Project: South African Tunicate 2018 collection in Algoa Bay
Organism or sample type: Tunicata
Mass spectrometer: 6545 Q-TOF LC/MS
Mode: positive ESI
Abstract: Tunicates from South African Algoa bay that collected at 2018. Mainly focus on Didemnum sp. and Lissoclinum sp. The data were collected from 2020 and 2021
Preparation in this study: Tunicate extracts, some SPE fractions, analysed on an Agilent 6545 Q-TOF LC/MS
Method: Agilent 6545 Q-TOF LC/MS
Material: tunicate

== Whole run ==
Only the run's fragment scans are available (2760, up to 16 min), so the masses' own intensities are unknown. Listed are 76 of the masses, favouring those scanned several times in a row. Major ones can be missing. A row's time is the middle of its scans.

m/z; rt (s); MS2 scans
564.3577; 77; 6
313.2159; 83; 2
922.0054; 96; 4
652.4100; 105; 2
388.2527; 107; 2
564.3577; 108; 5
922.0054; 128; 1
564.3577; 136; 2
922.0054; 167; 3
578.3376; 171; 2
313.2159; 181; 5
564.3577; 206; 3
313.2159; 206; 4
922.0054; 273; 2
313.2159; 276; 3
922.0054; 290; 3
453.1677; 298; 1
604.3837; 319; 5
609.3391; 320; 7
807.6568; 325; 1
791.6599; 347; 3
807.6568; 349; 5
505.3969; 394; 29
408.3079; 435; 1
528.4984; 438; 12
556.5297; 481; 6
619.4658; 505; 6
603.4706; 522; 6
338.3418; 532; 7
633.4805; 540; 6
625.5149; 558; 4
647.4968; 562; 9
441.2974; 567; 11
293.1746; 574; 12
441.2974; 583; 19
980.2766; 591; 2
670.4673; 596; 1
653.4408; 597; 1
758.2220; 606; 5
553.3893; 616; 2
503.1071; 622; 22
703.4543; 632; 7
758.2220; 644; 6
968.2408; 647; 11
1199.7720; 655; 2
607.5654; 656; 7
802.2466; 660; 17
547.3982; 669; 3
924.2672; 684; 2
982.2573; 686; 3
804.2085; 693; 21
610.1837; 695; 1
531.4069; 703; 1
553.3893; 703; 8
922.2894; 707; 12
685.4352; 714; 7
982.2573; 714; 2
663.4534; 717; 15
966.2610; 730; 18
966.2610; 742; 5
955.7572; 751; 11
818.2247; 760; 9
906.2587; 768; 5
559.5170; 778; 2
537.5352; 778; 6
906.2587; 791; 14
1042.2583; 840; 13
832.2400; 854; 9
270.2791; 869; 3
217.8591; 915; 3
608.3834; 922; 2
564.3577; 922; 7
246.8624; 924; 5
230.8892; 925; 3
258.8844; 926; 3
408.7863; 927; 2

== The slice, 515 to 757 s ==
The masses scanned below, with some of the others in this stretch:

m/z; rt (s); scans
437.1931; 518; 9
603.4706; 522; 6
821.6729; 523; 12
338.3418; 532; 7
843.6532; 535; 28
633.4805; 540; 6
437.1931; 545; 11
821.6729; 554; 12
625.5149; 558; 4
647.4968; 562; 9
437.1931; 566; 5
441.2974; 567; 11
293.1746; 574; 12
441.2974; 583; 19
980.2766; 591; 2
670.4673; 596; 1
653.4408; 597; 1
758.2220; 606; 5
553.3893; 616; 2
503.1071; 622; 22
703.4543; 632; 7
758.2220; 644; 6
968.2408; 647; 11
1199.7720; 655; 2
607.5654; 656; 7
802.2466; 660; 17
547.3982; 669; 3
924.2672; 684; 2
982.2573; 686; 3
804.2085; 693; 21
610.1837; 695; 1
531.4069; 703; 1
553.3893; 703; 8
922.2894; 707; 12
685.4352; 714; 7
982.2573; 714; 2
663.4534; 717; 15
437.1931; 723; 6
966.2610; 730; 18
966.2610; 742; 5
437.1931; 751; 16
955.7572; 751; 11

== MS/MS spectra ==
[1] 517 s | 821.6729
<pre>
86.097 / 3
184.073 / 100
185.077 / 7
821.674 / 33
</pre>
Composition C45H94N2O8P+; not identified further. Likely class: Glycerophospholipids.
Annotated peaks: m/z 184.073 C5H15NO4P+; m/z 821.674 precursor

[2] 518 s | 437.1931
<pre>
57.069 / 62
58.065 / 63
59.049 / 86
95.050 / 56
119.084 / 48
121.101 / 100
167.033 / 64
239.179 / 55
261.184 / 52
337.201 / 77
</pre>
Small ions: 121.101 C9H13+, 95.050 C6H7O+, 59.049 C3H7O+, 58.065 C3H8N+.

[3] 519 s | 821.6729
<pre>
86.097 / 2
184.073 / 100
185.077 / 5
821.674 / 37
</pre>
Composition C45H94N2O8P+; not identified further. Likely class: Glycerophospholipids.
Annotated peaks: m/z 184.073 C5H15NO4P+; m/z 821.674 precursor

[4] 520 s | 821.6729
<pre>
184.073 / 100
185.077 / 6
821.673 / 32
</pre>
Composition C45H94N2O8P+; not identified further. Likely class: Glycerophospholipids.
Annotated peaks: m/z 184.073 C5H15NO4P+; m/z 821.673 precursor

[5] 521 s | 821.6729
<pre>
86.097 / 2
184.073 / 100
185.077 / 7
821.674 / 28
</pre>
Composition C45H94N2O8P+; not identified further. Likely class: Glycerophospholipids.
Annotated peaks: m/z 184.073 C5H15NO4P+; m/z 821.674 precursor

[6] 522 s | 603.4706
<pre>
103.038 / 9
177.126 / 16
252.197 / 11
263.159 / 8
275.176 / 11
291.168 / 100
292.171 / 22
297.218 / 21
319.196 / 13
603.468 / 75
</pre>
Small ions: 103.038 C4H7O3+.

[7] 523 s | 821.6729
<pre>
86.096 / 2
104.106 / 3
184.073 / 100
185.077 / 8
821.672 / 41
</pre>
Composition C45H94N2O8P+; not identified further. Likely class: Glycerophospholipids.
Annotated peaks: m/z 184.073 C5H15NO4P+; m/z 821.672 precursor

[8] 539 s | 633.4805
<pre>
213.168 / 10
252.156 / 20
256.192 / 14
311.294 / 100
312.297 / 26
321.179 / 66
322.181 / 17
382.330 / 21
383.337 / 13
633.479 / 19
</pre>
Ion formula probably C35H66N2NaO6+.
Annotated peaks: m/z 252.156 C12H23NNaO3+; m/z 256.192 C14H26NO3+; m/z 311.294 C20H39O2+; m/z 633.479 precursor

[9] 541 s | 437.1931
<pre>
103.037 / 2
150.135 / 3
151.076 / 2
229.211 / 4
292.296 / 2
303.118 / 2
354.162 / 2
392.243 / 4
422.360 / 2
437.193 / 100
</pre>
Ion formula probably C24H30NaO6+. This scan alone may not settle the call.

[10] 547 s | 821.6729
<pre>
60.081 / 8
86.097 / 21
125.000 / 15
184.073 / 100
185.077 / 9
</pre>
Ion formula probably C45H94N2O8P+.
Annotated peaks: m/z 60.081 C3H10N+; m/z 86.097 C5H12N+; m/z 125.000 C2H6O4P+; m/z 184.073 C5H15NO4P+

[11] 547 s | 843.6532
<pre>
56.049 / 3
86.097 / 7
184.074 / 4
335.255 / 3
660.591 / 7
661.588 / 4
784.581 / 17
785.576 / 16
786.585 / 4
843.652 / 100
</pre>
Likely formula C45H93N2O8P ([M+Na]+, ion C45H93N2NaO8P+). This scan alone may not settle the call.
Annotated peaks: m/z 56.049 C3H6N+; m/z 86.097 C5H12N+; m/z 784.581 C42H84NNaO8P+ loss of C3H9N; m/z 785.576 C41H83N2NaO8P+ loss of C4H10; m/z 843.652 precursor

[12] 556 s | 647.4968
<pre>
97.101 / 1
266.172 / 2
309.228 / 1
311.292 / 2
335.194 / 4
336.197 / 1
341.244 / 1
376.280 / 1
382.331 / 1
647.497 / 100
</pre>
Likely formula C36H68N2O6 ([M+Na]+, ion C36H68N2NaO6+).
Annotated peaks: m/z 97.101 C7H13+; m/z 266.172 C13H25NNaO3+; m/z 335.194 C16H28N2NaO4+; m/z 376.280 C21H39NNaO3+; m/z 647.497 precursor

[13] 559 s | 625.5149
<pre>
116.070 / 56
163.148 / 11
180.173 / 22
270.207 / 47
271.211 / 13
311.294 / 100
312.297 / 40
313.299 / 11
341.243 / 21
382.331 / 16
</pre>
Elutes with scan 12, and the two masses fit one molecule, C36H68N2O6, as [M+Na]+ there and [M+H]+ here. The ion is then C36H69N2O6+.
Annotated peaks: m/z 116.070 C5H10NO2+; m/z 163.148 C12H19+; m/z 270.207 C15H28NO3+; m/z 311.294 C20H39O2+; m/z 341.243 C18H33N2O4+; m/z 382.331 C23H44NO3+

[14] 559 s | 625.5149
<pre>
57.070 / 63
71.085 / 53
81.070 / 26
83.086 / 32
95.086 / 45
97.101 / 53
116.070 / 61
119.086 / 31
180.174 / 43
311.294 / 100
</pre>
Appears at about the same time as scan 12, and together they fit one molecule, C36H68N2O6, as [M+Na]+ there and [M+H]+ here. That would make the ion C36H69N2O6+.
Annotated peaks: m/z 57.070 C4H9+; m/z 71.085 C5H11+; m/z 81.070 C6H9+; m/z 83.086 C6H11+; m/z 95.086 C7H11+; m/z 97.101 C7H13+; m/z 116.070 C5H10NO2+; m/z 119.086 C9H11+; m/z 180.174 C12H22N+; m/z 311.294 C20H39O2+

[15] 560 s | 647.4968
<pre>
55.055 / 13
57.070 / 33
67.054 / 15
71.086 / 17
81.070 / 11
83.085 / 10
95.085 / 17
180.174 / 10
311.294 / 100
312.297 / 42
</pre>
Likely formula C36H68N2O6 ([M+Na]+, ion C36H68N2NaO6+). This scan alone may not settle the call.
Annotated peaks: m/z 55.055 C4H7+; m/z 57.070 C4H9+; m/z 67.054 C5H7+; m/z 71.086 C5H11+; m/z 81.070 C6H9+; m/z 83.085 C6H11+; m/z 95.085 C7H11+; m/z 180.174 C12H22N+; m/z 311.294 C20H39O2+

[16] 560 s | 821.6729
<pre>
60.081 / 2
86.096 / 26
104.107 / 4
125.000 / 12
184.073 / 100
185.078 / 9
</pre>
Ion formula probably C45H94N2O8P+.
Annotated peaks: m/z 86.096 C5H12N+; m/z 125.000 C2H6O4P+; m/z 184.073 C5H15NO4P+

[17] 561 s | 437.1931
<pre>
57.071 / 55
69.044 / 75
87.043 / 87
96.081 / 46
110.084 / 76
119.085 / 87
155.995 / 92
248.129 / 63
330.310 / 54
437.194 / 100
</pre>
Ion formula probably C24H30NaO6+. This scan alone may not settle the call. Some main peaks are unassigned, so the spectrum may be mixed.

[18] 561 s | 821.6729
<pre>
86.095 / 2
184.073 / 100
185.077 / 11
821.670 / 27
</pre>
Likely the lipid PC 37:0 (C45H90NO8P, [M+NH4]+).
Annotated peaks: m/z 184.073 C5H15NO4P+; m/z 821.670 precursor

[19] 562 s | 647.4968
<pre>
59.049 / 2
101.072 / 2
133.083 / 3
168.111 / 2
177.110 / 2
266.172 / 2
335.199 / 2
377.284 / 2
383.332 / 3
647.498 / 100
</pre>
Ion formula probably C36H68N2NaO6+. This scan alone may not settle the call.

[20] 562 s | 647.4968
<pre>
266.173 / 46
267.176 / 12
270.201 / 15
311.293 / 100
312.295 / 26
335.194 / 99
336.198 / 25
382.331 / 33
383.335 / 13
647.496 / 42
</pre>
Likely formula C36H68N2O6 ([M+Na]+, ion C36H68N2NaO6+).
Annotated peaks: m/z 266.173 C13H25NNaO3+; m/z 311.293 C20H39O2+; m/z 335.194 C16H28N2NaO4+; m/z 382.331 C23H44NO3+; m/z 647.496 precursor

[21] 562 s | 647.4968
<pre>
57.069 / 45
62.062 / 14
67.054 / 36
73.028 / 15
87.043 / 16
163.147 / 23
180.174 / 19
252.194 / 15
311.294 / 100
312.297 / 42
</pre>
Likely formula C36H68N2O6 ([M+Na]+, ion C36H68N2NaO6+). This scan alone may not settle the call.
Annotated peaks: m/z 57.069 C4H9+; m/z 67.054 C5H7+; m/z 73.028 C3H5O2+; m/z 87.043 C4H7O2+; m/z 252.194 C13H27NNaO2+; m/z 311.294 C20H39O2+

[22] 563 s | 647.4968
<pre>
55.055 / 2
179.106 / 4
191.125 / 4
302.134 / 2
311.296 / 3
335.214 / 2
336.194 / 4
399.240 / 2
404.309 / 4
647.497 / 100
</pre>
Likely formula C36H68N2O6 ([M+Na]+, ion C36H68N2NaO6+). This scan alone may not settle the call.
Annotated peaks: m/z 55.055 C4H7+; m/z 179.106 C11H15O2+; m/z 311.296 C20H39O2+; m/z 647.497 precursor

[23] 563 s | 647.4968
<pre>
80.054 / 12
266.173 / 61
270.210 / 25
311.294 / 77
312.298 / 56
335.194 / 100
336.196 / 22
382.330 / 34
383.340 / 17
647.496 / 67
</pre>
Likely formula C36H68N2O6 ([M+Na]+, ion C36H68N2NaO6+).
Annotated peaks: m/z 266.173 C13H25NNaO3+; m/z 270.210 C18H26N2+•; m/z 311.294 C20H39O2+; m/z 335.194 C16H28N2NaO4+; m/z 383.340 C24H44N2Na+; m/z 647.496 precursor

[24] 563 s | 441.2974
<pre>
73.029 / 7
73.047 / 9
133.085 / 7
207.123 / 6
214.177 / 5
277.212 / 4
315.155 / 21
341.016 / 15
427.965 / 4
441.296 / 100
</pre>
Ion formula probably C26H42NaO4+.

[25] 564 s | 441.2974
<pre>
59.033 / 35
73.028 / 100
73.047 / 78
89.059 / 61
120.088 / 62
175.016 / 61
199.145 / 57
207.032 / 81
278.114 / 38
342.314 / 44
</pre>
Ion formula probably C26H42NaO4+. This scan alone may not settle the call.

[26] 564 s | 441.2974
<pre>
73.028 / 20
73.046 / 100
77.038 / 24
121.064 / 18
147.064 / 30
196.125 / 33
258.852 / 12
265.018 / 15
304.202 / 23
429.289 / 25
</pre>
Ion formula probably C26H42NaO4+. This scan alone may not settle the call. Some main peaks are unassigned, so the spectrum may be mixed.

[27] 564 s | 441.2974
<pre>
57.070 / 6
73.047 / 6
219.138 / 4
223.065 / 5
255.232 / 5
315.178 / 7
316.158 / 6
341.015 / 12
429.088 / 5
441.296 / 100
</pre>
Ion formula probably C26H42NaO4+.

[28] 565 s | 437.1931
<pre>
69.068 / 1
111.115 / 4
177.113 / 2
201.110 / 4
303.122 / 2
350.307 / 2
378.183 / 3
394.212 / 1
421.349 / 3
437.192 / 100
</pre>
Ion formula probably C24H30NaO6+. This scan alone may not settle the call.

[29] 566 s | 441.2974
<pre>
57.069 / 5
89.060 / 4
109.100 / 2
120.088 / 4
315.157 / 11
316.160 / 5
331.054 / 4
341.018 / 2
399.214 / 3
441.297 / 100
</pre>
[M+Na]+ of C26H42O4; a weak lead is Diisononyl phthalate, CC(C)CCCCCCOC(=O)c1ccccc1C(=O)OCCCCCCC(C)C or something close to it. Likely class: Benzene and substituted derivatives.
Possible structures for C26H42O4 [M+Na]+ (probability): Diisononyl phthalate, CC(C)CCCCCCOC(=O)c1ccccc1C(=O)OCCCCCCC(C)C (44%); something else (56%)
Annotated peaks: m/z 57.069 C4H9+; m/z 109.100 C8H13+; m/z 315.157 C17H24NaO4+; m/z 441.297 precursor

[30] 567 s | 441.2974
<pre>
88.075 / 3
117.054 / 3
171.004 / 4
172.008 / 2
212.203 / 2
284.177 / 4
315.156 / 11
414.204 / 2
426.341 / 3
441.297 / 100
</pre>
[M+Na]+ of C26H42O4; a weak lead is Diisononyl phthalate, CC(C)CCCCCCOC(=O)c1ccccc1C(=O)OCCCCCCC(C)C or something close to it.

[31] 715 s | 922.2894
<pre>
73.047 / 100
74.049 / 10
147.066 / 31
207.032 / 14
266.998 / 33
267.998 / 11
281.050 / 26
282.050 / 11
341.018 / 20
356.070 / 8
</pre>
Likely siloxane background ion.

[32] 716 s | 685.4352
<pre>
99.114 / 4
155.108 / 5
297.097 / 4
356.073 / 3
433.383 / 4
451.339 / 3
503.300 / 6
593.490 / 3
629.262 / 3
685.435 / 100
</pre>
Composition C42H63NaO4P+; not identified further. This ion alone may not settle the call.

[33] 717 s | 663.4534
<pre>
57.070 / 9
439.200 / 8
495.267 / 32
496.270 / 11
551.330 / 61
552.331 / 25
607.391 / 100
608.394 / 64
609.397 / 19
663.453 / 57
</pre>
Likely formula C42H63O4P ([M+H]+, ion C42H64O4P+). This scan alone may not settle the call.
Possible structures for C42H63O4P [M+H]+ (probability): Tris(2,4-di-tert-butylphenyl)phosphate, CC(C)(C)c1ccc(OP(=O)(Oc2ccc(C(C)(C)C)cc2C(C)(C)C)Oc2ccc(C(C)(C)C)cc2C(C)(C)C)c(C(C)(C)C)c1 (28%); CC(C)(C)c1cc(OP(=O)(Oc2ccc(C(C)(C)C)cc2C(C)(C)C)Oc2ccc(C(C)(C)C)cc2C(C)(C)C)cc(C(C)(C)C)c1 (3%); something else (69%)
Annotated peaks: m/z 57.070 C4H9+; m/z 495.267 C30H40O4P+; m/z 551.330 C34H48O4P+; m/z 607.391 C38H56O4P+ loss of C4H8; m/z 663.453 precursor

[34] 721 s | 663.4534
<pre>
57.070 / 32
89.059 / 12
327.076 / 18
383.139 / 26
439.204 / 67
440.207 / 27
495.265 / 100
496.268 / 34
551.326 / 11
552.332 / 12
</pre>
Small ions: 89.059 C4H9O2+, 57.070 C4H9+.

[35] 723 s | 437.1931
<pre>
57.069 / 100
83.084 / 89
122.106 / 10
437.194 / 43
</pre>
Ion formula probably C24H30NaO6+. This scan alone may not settle the call.
Annotated peaks: m/z 57.069 C4H9+; m/z 437.194 precursor

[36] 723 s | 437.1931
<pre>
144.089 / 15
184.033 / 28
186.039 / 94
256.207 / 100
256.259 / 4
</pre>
Ion formula probably C24H30NaO6+. This scan alone may not settle the call. Some main peaks are unassigned, so the spectrum may be mixed.

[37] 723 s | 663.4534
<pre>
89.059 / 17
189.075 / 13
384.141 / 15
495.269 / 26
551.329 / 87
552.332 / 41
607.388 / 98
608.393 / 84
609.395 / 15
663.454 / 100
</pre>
Composition C42H64O4P+; not identified further. This scan alone may not settle the call.

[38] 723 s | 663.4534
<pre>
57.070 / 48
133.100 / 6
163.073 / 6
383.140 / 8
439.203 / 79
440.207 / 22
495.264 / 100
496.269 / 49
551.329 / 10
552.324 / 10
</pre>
Small ions: 57.070 C4H9+.

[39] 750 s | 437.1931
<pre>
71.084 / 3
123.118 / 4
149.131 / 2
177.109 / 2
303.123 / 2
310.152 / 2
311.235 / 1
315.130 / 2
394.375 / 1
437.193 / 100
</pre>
Ion formula probably C24H30NaO6+. This scan alone may not settle the call.

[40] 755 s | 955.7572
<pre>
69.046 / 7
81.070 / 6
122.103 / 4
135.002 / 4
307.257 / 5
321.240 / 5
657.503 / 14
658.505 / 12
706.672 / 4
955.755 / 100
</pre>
Ion formula probably C57H104NaO9+.
Annotated peaks: m/z 81.070 C6H9+; m/z 321.240 C18H34NaO3+; m/z 657.503 C39H70NaO6+; m/z 955.755 precursor

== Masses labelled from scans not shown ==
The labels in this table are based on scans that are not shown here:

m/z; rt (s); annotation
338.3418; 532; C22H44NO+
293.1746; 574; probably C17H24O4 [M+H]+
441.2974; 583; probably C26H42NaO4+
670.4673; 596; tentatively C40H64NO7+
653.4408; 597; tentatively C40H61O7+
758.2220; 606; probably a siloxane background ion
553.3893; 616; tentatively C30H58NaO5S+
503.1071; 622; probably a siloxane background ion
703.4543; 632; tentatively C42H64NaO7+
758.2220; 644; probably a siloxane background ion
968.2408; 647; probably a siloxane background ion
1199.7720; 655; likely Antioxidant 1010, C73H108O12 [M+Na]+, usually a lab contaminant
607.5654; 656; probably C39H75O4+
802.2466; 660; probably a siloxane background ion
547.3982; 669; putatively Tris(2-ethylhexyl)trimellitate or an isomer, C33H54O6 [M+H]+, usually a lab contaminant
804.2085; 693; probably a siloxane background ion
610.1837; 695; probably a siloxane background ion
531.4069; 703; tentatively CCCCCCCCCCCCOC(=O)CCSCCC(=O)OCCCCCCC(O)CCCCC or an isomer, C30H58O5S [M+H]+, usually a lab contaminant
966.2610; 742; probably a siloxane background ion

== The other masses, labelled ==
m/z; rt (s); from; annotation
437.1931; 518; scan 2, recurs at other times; no label (perhaps background, or a peak's tail)
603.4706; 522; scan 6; no label
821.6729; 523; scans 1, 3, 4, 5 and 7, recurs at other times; C45H94N2O8P+ (perhaps background, or a peak's tail)
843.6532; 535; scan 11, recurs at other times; probably C45H93N2O8P [M+Na]+ (perhaps background, or a peak's tail)
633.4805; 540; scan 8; tentatively C35H66N2NaO6+
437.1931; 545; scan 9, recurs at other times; tentatively C24H30NaO6+ (perhaps background, or a peak's tail)
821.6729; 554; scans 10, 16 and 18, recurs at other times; likely PC 37:0, C45H90NO8P [M+NH4]+ (perhaps background, or a peak's tail)
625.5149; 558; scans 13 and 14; probably C36H68N2O6 [M+H]+
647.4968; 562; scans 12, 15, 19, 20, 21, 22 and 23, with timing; probably [M+Na]+ of the molecule that gives 625.5149 (C36H68N2O6)
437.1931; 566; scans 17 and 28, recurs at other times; tentatively C24H30NaO6+ (the spectrum may be mixed) (perhaps background, or a peak's tail)
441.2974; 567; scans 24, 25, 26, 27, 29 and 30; tentatively Diisononyl phthalate or an isomer, C26H42O4 [M+Na]+, usually a lab contaminant
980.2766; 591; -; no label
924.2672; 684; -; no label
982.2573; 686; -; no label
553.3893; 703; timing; probably [M+Na]+ of the molecule that gives 531.4069 (tentatively CCCCCCCCCCCCOC(=O)CCSCCC(=O)OCCCCCCC(O)CCCCC or an isomer), usually a lab contaminant
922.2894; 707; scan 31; probably a siloxane background ion
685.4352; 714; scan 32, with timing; probably [M+Na]+ of the molecule that gives 663.4534 (C42H63O4P)
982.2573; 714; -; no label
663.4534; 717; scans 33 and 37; probably C42H63O4P [M+H]+
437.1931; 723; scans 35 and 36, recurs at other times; tentatively C24H30NaO6+ (perhaps background, or a peak's tail)
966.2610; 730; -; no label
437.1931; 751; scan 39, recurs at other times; tentatively C24H30NaO6+ (perhaps background, or a peak's tail)
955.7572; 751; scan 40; tentatively C57H104NaO9+

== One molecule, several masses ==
- At 558 s, 2 masses probably come from one molecule, C36H68N2O6: 625.5149 [M+H]+ and 647.4968 [M+Na]+.
- At 703 s, 2 masses probably come from one molecule, tentatively CCCCCCCCCCCCOC(=O)CCSCCC(=O)OCCCCCCC(O)CCCCC or an isomer (C30H58O5S), usually a lab contaminant: 531.4069 [M+H]+ and 553.3893 [M+Na]+.
- At 717 s, 2 masses probably come from one molecule, C42H63O4P: 663.4534 [M+H]+ and 685.4352 [M+Na]+.